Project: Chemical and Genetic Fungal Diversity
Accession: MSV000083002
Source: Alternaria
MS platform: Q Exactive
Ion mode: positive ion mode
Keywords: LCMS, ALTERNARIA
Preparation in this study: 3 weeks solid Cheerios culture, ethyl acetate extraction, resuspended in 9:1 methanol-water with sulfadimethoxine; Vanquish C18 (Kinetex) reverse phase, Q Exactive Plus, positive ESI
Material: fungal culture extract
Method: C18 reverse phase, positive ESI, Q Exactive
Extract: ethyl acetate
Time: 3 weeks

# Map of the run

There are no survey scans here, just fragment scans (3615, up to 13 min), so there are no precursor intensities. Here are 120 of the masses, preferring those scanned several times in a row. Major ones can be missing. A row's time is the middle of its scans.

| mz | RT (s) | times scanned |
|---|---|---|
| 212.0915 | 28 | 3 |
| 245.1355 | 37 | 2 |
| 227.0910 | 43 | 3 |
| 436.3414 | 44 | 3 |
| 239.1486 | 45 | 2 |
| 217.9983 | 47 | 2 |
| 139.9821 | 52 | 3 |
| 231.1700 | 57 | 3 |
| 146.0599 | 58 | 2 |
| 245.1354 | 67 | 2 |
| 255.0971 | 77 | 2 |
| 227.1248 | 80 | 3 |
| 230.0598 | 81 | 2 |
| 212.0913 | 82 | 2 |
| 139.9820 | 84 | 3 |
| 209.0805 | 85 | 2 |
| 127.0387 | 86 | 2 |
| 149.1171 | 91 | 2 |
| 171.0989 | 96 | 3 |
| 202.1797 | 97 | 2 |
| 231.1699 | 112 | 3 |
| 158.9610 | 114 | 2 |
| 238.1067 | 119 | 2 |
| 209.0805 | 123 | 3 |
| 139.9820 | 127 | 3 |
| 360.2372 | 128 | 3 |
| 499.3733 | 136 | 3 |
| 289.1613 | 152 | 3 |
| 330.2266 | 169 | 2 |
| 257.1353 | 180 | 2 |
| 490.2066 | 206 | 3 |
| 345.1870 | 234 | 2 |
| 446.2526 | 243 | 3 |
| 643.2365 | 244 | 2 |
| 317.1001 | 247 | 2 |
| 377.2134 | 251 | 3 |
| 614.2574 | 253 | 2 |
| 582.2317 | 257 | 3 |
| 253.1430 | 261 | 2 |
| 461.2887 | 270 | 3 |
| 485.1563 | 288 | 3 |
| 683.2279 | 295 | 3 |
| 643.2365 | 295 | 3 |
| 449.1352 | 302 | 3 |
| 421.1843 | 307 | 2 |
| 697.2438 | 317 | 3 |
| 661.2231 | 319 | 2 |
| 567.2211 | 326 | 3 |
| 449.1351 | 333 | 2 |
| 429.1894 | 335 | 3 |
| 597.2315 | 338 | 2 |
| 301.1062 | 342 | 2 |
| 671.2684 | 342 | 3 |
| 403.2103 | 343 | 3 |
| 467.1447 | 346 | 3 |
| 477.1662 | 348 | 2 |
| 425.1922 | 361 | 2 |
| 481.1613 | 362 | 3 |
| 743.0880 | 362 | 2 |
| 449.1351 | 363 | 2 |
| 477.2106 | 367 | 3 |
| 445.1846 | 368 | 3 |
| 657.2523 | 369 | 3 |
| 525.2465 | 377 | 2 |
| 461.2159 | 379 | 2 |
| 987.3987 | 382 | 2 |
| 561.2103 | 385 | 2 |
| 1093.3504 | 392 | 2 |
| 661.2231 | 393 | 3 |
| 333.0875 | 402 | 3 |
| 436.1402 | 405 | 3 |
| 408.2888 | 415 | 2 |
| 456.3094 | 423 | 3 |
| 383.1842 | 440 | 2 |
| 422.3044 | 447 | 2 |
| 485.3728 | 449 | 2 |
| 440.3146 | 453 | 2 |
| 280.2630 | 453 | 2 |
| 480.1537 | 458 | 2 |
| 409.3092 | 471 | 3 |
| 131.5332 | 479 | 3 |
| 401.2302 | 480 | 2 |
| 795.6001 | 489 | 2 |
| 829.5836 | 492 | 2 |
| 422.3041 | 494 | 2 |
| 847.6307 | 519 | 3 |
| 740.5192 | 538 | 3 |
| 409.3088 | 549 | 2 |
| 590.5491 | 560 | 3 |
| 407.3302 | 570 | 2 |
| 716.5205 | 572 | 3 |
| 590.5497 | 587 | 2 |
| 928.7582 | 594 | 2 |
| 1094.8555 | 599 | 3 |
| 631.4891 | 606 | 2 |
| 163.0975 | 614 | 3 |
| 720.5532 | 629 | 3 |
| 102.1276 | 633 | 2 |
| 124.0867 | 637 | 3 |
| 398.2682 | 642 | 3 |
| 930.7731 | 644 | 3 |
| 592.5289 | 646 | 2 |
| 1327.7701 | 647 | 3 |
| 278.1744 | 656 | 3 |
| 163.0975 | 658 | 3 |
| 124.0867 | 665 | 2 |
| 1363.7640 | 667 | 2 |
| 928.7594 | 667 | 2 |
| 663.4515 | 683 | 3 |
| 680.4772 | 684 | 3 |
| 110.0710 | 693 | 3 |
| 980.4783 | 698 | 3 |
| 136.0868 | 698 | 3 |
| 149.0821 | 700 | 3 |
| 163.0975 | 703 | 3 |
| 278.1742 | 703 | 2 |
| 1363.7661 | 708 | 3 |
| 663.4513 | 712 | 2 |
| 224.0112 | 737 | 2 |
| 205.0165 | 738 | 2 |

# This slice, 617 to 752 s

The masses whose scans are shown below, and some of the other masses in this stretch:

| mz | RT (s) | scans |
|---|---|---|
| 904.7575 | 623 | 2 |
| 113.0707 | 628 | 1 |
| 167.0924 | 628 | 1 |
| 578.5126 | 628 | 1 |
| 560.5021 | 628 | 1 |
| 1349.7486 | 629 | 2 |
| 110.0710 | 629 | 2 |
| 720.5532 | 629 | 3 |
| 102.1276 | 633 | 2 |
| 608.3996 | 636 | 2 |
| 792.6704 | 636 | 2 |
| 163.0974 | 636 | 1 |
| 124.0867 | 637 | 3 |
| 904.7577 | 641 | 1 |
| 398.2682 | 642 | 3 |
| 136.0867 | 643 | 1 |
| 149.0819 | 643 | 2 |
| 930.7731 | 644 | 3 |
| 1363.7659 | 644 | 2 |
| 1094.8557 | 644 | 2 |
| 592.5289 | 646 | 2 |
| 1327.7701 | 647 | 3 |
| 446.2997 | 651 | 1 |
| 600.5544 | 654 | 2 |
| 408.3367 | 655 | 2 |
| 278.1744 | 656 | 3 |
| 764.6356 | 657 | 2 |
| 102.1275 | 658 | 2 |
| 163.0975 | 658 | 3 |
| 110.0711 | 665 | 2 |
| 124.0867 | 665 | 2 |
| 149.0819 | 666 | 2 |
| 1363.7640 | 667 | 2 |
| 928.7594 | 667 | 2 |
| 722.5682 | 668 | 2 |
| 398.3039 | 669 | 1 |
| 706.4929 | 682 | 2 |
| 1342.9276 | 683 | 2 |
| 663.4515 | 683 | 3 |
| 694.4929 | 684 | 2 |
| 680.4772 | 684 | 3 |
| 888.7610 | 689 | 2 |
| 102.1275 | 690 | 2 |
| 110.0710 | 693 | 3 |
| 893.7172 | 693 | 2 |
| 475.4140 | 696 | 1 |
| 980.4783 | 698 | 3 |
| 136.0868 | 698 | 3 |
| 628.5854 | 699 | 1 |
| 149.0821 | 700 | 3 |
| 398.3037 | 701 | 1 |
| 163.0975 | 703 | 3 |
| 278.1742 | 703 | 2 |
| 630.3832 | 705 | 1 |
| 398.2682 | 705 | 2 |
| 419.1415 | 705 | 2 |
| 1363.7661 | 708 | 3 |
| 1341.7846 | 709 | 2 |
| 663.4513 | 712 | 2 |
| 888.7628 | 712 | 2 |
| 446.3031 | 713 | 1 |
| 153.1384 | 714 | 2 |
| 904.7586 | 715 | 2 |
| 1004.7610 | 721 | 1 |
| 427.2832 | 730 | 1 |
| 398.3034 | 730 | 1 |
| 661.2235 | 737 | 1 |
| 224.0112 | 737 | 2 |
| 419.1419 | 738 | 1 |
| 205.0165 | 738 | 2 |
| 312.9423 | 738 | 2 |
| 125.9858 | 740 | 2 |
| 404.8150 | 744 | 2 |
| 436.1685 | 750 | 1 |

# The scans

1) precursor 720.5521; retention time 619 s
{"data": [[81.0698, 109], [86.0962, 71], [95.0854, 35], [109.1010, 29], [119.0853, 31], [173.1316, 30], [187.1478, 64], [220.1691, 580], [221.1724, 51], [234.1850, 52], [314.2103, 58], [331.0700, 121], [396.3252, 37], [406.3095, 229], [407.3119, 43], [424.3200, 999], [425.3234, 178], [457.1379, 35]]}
By mass alone: 86.0962 C5H12N+, 81.0698 C6H9+. No confident formula. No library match.

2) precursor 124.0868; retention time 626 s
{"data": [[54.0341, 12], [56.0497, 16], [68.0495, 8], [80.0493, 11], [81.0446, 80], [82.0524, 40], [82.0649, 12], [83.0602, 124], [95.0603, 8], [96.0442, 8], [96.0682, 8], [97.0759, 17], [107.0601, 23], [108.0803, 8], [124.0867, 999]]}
Composition C6H10N3+; not identified further. Confidence 1.00.
Peaks: 54.0341 C3H4N+ | 56.0497 C3H6N+ | 68.0495 C4H6N+ | 80.0493 C5H6N+ | 81.0446 C4H5N2+ | 82.0649 C5H8N+ | 83.0602 C4H7N2+ | 95.0603 C5H7N2+ | 97.0759 C5H9N2+ | 107.0601 C6H7N2+ | 124.0867 C6H10N3+ (precursor)

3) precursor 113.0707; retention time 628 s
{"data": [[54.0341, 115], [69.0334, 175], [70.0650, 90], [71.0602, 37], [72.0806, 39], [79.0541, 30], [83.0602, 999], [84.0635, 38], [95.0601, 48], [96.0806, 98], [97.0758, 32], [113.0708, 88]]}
C5H9N2O+; most likely C5H8N2O as [M+H]+. No structure assigned. Confidence 0.92.
Possible structures for C5H8N2O [M+H]+ (probability): 2H-pyrimidin-1-ylmethanol, OCN1C=CC=NC1 (28%) | none of these (72%)
Peaks: 54.0341 C3H4N+ | 69.0334 C4H5O+ | 70.0650 C4H8N+ | 83.0602 C4H7N2+ | 95.0601 C5H7N2+ | 113.0708 C5H9N2O+ (precursor)

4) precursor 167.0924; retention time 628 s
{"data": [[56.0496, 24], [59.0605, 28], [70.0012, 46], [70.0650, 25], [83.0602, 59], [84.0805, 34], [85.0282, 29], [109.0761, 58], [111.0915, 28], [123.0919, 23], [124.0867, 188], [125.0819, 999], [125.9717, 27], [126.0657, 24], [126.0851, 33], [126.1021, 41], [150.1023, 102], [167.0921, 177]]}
C7H11N4O+; most likely C7H10N4O as [M+H]+. No structure assigned. Confidence 0.94. Class: Organonitrogen compounds.
Possible structures for C7H10N4O [M+H]+ (probability): CC(=O)Nc1nc(C)nc(C)n1 (in silico) (6%) | CC(=O)Nc1nnc(C)c(C)n1 (in silico) (5%) | N-[6-(methylamino)pyrimidin-4-yl]acetamide, CNc1cc(NC(C)=O)ncn1 (4%) | none of these (85%)
Peaks: 83.0602 C4H7N2+ | 109.0761 C6H9N2+ | 124.0867 C6H10N3+ | 125.0819 C5H9N4+ | 167.0921 C7H11N4O+ (precursor)

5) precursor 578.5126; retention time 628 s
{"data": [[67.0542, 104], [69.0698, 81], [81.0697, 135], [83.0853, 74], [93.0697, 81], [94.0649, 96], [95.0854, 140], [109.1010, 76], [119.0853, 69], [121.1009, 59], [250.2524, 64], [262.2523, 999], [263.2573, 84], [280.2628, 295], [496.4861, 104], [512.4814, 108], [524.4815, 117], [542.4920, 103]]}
Composition C36H68NO4+; not identified further. Confidence 1.00.
Peaks: 67.0542 C5H7+ | 69.0698 C5H9+ | 81.0697 C6H9+ | 83.0853 C6H11+ | 93.0697 C7H9+ | 94.0649 C6H8N+ | 95.0854 C7H11+ | 109.1010 C8H13+ | 119.0853 C9H11+ | 121.1009 C9H13+ | 250.2524 C17H32N+ | 262.2523 C18H32N+ | 280.2628 C18H34NO+ | 496.4861 C35H62N+ | 512.4814 C35H62NO+ | 524.4815 C36H62NO+ | 542.4920 C36H64NO2+

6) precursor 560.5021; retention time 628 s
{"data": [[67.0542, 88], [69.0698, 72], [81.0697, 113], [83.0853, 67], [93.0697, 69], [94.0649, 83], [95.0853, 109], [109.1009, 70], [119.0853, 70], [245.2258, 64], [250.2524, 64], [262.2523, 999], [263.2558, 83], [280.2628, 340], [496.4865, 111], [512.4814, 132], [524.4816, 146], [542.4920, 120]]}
C36H66NO3+; most likely C36H65NO3 as [M+H]+. No structure assigned. Confidence 0.92.
Peaks: 67.0542 C5H7+ | 69.0698 C5H9+ | 81.0697 C6H9+ | 83.0853 C6H11+ | 93.0697 C7H9+ | 94.0649 C6H8N+ | 95.0853 C7H11+ | 109.1009 C8H13+ | 119.0853 C9H11+ | 245.2258 C18H29+ | 250.2524 C17H32N+ | 262.2523 C18H32N+ | 280.2628 C18H34NO+ | 496.4865 C35H62N+ | 512.4814 C35H62NO+ | 524.4816 C36H62NO+ | 542.4920 C36H64NO2+

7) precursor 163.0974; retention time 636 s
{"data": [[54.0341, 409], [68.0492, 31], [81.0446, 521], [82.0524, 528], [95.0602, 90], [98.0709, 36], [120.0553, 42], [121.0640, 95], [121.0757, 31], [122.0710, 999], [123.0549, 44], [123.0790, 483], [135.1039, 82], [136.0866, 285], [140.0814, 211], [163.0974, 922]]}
Composition C8H11N4+; not identified further. Confidence 1.00.
Peaks: 54.0341 C3H4N+ | 81.0446 C4H5N2+ | 95.0602 C5H7N2+ | 120.0553 C6H6N3+ | 122.0710 C6H8N3+ | 123.0790 C6H9N3+• | 136.0866 C7H10N3+ | 163.0974 C8H11N4+ (precursor)

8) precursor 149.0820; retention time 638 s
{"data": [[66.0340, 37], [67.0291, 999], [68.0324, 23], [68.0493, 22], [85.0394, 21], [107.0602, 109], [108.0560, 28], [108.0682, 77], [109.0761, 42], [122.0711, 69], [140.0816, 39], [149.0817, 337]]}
Composition C7H9N4+; not identified further. Confidence 1.00.
Peaks: 67.0291 C3H3N2+ | 107.0602 C6H7N2+ | 109.0761 C6H9N2+ | 122.0711 C6H8N3+ | 149.0817 C7H9N4+ (precursor)

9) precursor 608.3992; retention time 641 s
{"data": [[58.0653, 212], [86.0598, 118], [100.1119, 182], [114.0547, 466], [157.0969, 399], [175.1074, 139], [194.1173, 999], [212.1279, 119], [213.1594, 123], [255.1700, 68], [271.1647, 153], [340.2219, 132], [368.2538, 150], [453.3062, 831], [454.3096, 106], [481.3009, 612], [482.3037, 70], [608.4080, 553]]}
Level 3: C31H53N5O7 | [M+H]+ | cyclo[N(Me)Ala-bAla-D-OLeu-Pro-Ile-N(Me)Ile] or isomer | CCC(C)C1NC(=O)C2CCCN2C(=O)C(CC(C)C)OC(=O)CCNC(=O)C(C)N(C)C(=O)C(C(C)CC)N(C)C1=O.
Peaks: 58.0653 C3H8N+ | 86.0598 C4H8NO+ | 100.1119 C6H14N+ | 114.0547 C5H8NO2+ | 157.0969 C7H13N2O2+ | 175.1074 C7H15N2O3+ | 194.1173 C11H16NO2+ | 212.1279 C11H18NO3+ | 271.1647 C13H23N2O4+ | 340.2219 C17H30N3O4+ | 368.2538 C19H34N3O4+ | 453.3062 C23H41N4O5+ | 481.3009 C24H41N4O6+

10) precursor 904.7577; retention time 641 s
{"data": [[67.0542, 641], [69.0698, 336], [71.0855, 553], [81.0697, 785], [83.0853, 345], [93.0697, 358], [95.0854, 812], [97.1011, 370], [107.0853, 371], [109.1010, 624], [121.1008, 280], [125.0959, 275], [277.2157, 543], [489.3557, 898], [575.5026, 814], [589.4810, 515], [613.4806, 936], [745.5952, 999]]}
Tentative composition C55H102NO8+.
Peaks: 67.0542 C5H7+ | 69.0698 C5H9+ | 71.0855 C5H11+ | 81.0697 C6H9+ | 83.0853 C6H11+ | 93.0697 C7H9+ | 95.0854 C7H11+ | 97.1011 C7H13+ | 107.0853 C8H11+ | 109.1010 C8H13+ | 121.1008 C9H13+ | 125.0959 C8H13O+ | 277.2157 C18H29O2+ | 489.3557 C30H49O5+ | 575.5026 C37H67O4+ | 589.4810 C37H65O5+ | 745.5952 C46H81O7+

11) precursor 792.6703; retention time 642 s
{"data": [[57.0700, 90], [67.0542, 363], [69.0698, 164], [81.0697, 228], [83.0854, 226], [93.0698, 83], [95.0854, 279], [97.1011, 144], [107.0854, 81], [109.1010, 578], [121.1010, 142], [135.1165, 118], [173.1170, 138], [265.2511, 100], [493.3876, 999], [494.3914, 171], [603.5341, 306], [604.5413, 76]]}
Tentative composition C48H90NO7+.
Peaks: 57.0700 C4H9+ | 67.0542 C5H7+ | 69.0698 C5H9+ | 81.0697 C6H9+ | 83.0854 C6H11+ | 93.0698 C7H9+ | 95.0854 C7H11+ | 97.1011 C7H13+ | 107.0854 C8H11+ | 109.1010 C8H13+ | 121.1010 C9H13+ | 135.1165 C10H15+ | 173.1170 C9H17O3+ | 265.2511 C18H33O+ | 493.3876 C30H53O5+ | 603.5341 C39H71O4+

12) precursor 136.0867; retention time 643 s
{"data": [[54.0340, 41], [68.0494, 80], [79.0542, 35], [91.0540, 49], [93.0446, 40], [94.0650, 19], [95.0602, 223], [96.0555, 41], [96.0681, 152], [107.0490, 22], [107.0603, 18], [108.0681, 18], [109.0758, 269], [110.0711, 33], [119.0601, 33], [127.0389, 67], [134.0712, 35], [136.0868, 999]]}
Composition C7H10N3+; not identified further. Confidence 1.00.
Peaks: 54.0340 C3H4N+ | 68.0494 C4H6N+ | 79.0542 C6H7+ | 93.0446 C5H5N2+ | 94.0650 C6H8N+ | 95.0602 C5H7N2+ | 96.0555 C4H6N3+ | 107.0603 C6H7N2+ | 109.0758 C6H9N2+ | 110.0711 C5H8N3+ | 119.0601 C7H7N2+ | 136.0868 C7H10N3+ (precursor)

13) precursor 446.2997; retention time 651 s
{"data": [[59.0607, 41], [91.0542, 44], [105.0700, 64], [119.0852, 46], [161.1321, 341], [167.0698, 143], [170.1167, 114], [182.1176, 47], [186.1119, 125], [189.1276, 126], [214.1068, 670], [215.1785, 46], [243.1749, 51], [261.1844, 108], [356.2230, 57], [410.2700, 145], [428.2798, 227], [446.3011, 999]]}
Tentative composition C28H41NNaO2+. This ion alone may not settle the call.

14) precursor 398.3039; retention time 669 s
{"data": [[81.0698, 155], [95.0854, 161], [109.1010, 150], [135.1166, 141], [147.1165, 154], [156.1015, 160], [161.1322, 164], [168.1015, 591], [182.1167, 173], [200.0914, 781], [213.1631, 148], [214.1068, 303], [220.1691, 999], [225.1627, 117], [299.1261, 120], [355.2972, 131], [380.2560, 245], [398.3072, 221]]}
Precursor loses HNCO to 355.2972. By mass alone: 161.1322 C12H17+, 156.1015 C8H14NO2+, 147.1165 C11H15+, 135.1166 C10H15+, 109.1010 C8H13+, 95.0854 C7H11+, 81.0698 C6H9+. No confident formula. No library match.

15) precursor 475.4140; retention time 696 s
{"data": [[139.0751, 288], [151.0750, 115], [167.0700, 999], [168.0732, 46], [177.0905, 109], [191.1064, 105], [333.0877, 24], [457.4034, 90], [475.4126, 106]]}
C31H55O3+; most likely C31H54O3 as [M+H]+. No structure assigned. Confidence 0.86.
Possible structures for C31H54O3 [M+H]+ (probability): 5-methoxy-2-methyl-3-tricosylcyclohexa-2,5-diene-1,4-dione, CCCCCCCCCCCCCCCCCCCCCCCC1=C(C)C(=O)C=C(OC)C1=O (31%) | none of these (69%)
Peaks: 139.0751 C8H11O2+ | 151.0750 C9H11O2+ | 167.0700 C9H11O3+ | 177.0905 C11H13O2+ | 191.1064 C12H15O2+ | 457.4034 C31H53O2+ | 475.4126 C31H55O3+ (precursor)

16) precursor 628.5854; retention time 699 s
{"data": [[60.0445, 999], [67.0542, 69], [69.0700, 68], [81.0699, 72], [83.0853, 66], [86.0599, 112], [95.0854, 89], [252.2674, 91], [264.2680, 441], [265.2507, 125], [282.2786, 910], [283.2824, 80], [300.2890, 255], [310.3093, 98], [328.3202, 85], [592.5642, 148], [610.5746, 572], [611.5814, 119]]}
A weak lead: Cer 38:0;O4, C38H77NO5, [M+H]+. Confidence 0.59.
Peaks: 60.0445 C2H6NO+ | 67.0542 C5H7+ | 69.0700 C5H9+ | 81.0699 C6H9+ | 83.0853 C6H11+ | 86.0599 C4H8NO+ | 95.0854 C7H11+ | 252.2674 C17H34N+ | 264.2680 C18H34N+ | 282.2786 C18H36NO+ | 300.2890 C18H38NO2+ | 310.3093 C20H40NO+ | 328.3202 C20H42NO2+ | 592.5642 C38H74NO3+ | 610.5746 C38H76NO4+

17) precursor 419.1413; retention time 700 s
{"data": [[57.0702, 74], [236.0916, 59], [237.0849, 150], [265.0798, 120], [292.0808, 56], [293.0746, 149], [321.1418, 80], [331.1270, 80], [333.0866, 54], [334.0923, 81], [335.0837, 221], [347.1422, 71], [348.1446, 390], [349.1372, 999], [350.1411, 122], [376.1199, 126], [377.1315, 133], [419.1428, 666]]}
Precursor loses C2H2O to 377.1315. By mass alone: 57.0702 C4H9+. Formula candidates: C18H24N2NaO8+, score 0.23. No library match.

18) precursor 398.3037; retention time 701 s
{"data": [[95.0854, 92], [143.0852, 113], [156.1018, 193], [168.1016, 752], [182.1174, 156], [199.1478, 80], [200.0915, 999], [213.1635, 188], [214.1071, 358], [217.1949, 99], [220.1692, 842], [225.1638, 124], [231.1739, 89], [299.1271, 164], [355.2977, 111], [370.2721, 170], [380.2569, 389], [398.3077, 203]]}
Precursor loses C2H4 to 370.2721, HNCO to 355.2977. By mass alone: 156.1018 C8H14NO2+, 143.0852 C11H11+, 95.0854 C7H11+. No confident formula. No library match.

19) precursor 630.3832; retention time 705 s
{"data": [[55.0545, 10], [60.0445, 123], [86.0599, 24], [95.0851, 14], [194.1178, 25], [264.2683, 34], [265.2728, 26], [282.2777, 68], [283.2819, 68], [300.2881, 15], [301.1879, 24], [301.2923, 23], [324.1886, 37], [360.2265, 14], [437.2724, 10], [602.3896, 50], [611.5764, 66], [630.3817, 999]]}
C31H53N5NaO7+; most likely C31H53N5O7 as [M+Na]+. No structure assigned. Confidence 0.84. Class: Peptidomimetics. This ion alone may not settle the call.
Peaks: 55.0545 C4H7+ | 60.0445 C2H6NO+ | 86.0599 C4H8NO+ | 95.0851 C7H11+ | 194.1178 C11H16NO2+ | 264.2683 C18H34N+ | 282.2777 C18H36NO+ | 300.2881 C18H38NO2+ | 437.2724 C20H38N4NaO5+ | 602.3896 C30H53N5NaO6+ | 630.3817 C31H53N5NaO7+ (precursor)

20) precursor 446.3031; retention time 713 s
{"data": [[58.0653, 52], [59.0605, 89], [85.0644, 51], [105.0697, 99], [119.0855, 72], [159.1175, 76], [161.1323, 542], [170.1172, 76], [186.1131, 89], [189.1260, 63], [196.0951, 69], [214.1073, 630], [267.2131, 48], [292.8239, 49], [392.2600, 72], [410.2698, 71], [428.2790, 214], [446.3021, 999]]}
Tentative composition C28H41NNaO2+. This ion alone may not settle the call.

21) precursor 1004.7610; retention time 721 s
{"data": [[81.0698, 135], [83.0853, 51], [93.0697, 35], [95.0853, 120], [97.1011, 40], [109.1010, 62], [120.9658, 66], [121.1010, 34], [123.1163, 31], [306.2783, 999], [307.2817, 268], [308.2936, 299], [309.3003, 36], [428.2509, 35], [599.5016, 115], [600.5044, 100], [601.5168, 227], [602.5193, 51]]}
C59H107NO9P+; most likely C59H106NO9P as [M+H]+. No structure assigned. A better scan would help confirm this. Confidence 0.75.
Possible structures for C59H106NO9P [M+H]+ (probability): CCCCCC=CCC=CCCCCCCCC(=O)NCCOP(=O)(O)OCC(COC(=O)CCCCCCCC=CCCCCCCCC)OC(=O)CCCCCCCC=CCC=CCCCCC (22%) | none of these (78%)
Peaks: 81.0698 C6H9+ | 83.0853 C6H11+ | 95.0853 C7H11+ | 109.1010 C8H13+ | 306.2783 C20H36NO+ | 308.2936 C20H38NO+ | 599.5016 C39H67O4+ | 601.5168 C39H69O4+

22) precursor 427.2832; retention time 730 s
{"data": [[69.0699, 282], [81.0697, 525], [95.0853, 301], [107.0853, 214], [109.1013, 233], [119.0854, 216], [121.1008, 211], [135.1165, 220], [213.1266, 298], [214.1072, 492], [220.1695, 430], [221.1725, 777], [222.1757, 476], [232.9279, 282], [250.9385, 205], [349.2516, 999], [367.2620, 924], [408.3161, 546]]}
Precursor loses C2H4O2 to 367.2620. By mass alone: 135.1165 C10H15+, 121.1008 C9H13+, 119.0854 C9H11+, 109.1013 C8H13+, 107.0853 C8H11+, 95.0853 C7H11+, 81.0697 C6H9+, 69.0699 C5H9+. No confident formula. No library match.

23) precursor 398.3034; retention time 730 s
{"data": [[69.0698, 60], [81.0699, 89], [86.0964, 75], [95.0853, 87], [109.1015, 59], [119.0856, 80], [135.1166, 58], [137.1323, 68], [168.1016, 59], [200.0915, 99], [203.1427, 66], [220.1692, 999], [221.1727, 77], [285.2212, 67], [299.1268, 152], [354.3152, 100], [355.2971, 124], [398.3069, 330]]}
C26H40NO2+; most likely C26H39NO2 as [M+H]+. No structure assigned. Confidence 0.70.
Peaks: 69.0698 C5H9+ | 81.0699 C6H9+ | 86.0964 C5H12N+ | 95.0853 C7H11+ | 109.1015 C8H13+ | 119.0856 C9H11+ | 135.1166 C10H15+ | 137.1323 C10H17+ | 168.1016 C9H14NO2+ | 203.1427 C14H19O+ | 220.1692 C14H22NO+ | 285.2212 C20H29O+ | 354.3152 C25H40N+ | 398.3069 C26H40NO2+ (precursor)

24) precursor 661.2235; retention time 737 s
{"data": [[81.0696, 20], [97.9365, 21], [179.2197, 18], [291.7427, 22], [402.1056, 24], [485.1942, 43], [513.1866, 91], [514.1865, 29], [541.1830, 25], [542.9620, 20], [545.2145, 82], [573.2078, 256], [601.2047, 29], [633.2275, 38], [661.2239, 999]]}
Tentatively CC(=O)OC1(C)C(=O)C2=COC3(C=C2C(=C2C(=O)C(C)(OC(C)=O)C(=O)C4=COC5(CCCC(C)O5)CC42)C1=O)CCCC(C)O3 (C34H38O12, [M+Na]+). Confidence 0.69.
Possible structures for C34H38O12 [M+Na]+ (probability): CC(=O)OC1(C)C(=O)C2=COC3(C=C2C(=C2C(=O)C(C)(OC(C)=O)C(=O)C4=COC5(CCCC(C)O5)CC42)C1=O)CCCC(C)O3 (69%) | none of these (31%)
Peaks: 81.0696 C6H9+ | 513.1866 C29H30NaO7+ | 573.2078 C31H34NaO9+ | 633.2275 C33H38NaO11+ | 661.2239 C34H38NaO12+ (precursor)

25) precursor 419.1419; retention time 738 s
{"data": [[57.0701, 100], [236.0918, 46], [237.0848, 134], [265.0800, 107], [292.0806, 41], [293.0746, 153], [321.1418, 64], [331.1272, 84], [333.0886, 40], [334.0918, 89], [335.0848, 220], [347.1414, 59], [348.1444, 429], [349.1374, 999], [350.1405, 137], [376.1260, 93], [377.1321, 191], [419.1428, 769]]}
Precursor loses C2H2O to 377.1321. By mass alone: 57.0701 C4H9+. No confident formula. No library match.

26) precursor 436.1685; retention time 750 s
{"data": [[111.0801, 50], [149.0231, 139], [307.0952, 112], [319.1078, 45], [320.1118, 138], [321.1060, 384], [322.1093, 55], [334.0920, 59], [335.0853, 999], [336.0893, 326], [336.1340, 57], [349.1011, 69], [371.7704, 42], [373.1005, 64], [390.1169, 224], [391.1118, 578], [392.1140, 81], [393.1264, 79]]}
Precursor loses C2H7N to 391.1118. By mass alone: 111.0801 C7H11O+. Formula candidates: C24H26N3O3S+, score 0.20. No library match.

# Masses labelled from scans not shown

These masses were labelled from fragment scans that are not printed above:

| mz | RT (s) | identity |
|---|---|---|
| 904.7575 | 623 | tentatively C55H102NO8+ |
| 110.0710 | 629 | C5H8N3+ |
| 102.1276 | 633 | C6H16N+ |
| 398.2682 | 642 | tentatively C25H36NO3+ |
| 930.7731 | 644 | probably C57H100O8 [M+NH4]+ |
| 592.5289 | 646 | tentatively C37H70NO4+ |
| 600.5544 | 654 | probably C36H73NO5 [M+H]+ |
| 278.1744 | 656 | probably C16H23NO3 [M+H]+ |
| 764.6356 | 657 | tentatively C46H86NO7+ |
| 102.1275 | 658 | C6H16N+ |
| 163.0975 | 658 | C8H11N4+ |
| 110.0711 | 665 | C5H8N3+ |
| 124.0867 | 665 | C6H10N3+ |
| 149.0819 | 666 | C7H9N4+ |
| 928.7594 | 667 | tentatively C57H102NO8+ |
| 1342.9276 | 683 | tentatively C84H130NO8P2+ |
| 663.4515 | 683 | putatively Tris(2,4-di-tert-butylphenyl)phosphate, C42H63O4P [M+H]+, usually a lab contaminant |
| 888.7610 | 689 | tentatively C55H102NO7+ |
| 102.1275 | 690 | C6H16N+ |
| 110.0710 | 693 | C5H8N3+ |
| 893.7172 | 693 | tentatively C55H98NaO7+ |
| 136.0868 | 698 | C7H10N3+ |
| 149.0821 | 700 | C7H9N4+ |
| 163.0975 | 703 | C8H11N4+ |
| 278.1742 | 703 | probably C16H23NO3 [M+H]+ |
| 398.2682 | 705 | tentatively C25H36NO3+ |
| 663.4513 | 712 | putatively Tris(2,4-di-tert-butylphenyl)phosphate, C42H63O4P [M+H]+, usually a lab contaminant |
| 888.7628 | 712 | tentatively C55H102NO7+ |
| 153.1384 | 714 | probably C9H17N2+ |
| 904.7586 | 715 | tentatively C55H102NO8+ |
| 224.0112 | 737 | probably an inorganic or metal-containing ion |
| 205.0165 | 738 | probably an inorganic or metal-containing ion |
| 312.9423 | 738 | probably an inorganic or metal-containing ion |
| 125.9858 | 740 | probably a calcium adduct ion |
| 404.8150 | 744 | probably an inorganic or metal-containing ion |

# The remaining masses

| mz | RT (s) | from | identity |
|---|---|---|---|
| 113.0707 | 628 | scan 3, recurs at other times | probably C5H8N2O [M+H]+ (perhaps background, or a peak's tail) |
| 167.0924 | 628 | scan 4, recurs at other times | probably C7H10N4O [M+H]+ (perhaps background, or a peak's tail) |
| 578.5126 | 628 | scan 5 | C36H68NO4+ |
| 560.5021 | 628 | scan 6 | probably C36H65NO3 [M+H]+ |
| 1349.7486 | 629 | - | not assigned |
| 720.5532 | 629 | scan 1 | not assigned |
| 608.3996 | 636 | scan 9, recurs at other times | tentatively cyclo[N(Me)Ala-bAla-D-OLeu-Pro-Ile-N(Me)Ile] or an isomer, C31H53N5O7 [M+H]+ (perhaps background, or a peak's tail) |
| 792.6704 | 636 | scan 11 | tentatively C48H90NO7+ |
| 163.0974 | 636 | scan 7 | C8H11N4+ |
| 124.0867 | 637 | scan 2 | C6H10N3+ |
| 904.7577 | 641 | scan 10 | tentatively C55H102NO8+ |
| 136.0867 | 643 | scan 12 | C7H10N3+ |
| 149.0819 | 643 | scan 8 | C7H9N4+ |
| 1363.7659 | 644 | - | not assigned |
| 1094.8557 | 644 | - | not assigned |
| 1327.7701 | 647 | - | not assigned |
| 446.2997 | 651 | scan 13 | tentatively C28H41NNaO2+ |
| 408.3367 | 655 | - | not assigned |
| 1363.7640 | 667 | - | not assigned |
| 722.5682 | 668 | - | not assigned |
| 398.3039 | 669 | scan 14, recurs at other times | not assigned (perhaps background, or a peak's tail) |
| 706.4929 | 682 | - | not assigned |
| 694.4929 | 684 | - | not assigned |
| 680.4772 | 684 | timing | probably [M+NH4]+ of the molecule that gives 663.4515 (putatively Tris(2,4-di-tert-butylphenyl)phosphate), usually a lab contaminant |
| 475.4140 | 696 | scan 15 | probably C31H54O3 [M+H]+ |
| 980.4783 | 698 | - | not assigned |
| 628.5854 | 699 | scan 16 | tentatively Cer 38:0;O4, C38H77NO5 [M+H]+ |
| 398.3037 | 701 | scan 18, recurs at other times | not assigned (perhaps background, or a peak's tail) |
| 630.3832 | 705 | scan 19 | probably C31H53N5O7 [M+Na]+ |
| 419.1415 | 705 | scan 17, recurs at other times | not assigned (perhaps background, or a peak's tail) |
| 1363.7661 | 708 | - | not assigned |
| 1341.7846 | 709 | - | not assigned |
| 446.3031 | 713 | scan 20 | tentatively C28H41NNaO2+ |
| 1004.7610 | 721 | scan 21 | probably C59H106NO9P [M+H]+ |
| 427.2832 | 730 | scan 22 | not assigned |
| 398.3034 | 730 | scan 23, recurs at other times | probably C26H39NO2 [M+H]+ (perhaps background, or a peak's tail) |
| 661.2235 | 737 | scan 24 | tentatively CC(=O)OC1(C)C(=O)C2=COC3(C=C2C(=C2C(=O)C(C)(OC(C)=O)C(=O)C4=COC5(CCCC(C)O5)CC42)C1=O)CCCC(C)O3, C34H38O12 [M+Na]+ |
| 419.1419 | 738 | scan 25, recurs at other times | not assigned (perhaps background, or a peak's tail) |
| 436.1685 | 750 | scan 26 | not assigned |

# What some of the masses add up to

- At 683 s, 2 masses probably come from one molecule, putatively Tris(2,4-di-tert-butylphenyl)phosphate (C42H63O4P), usually a lab contaminant: 663.4515 [M+H]+ and 680.4772 [M+NH4]+.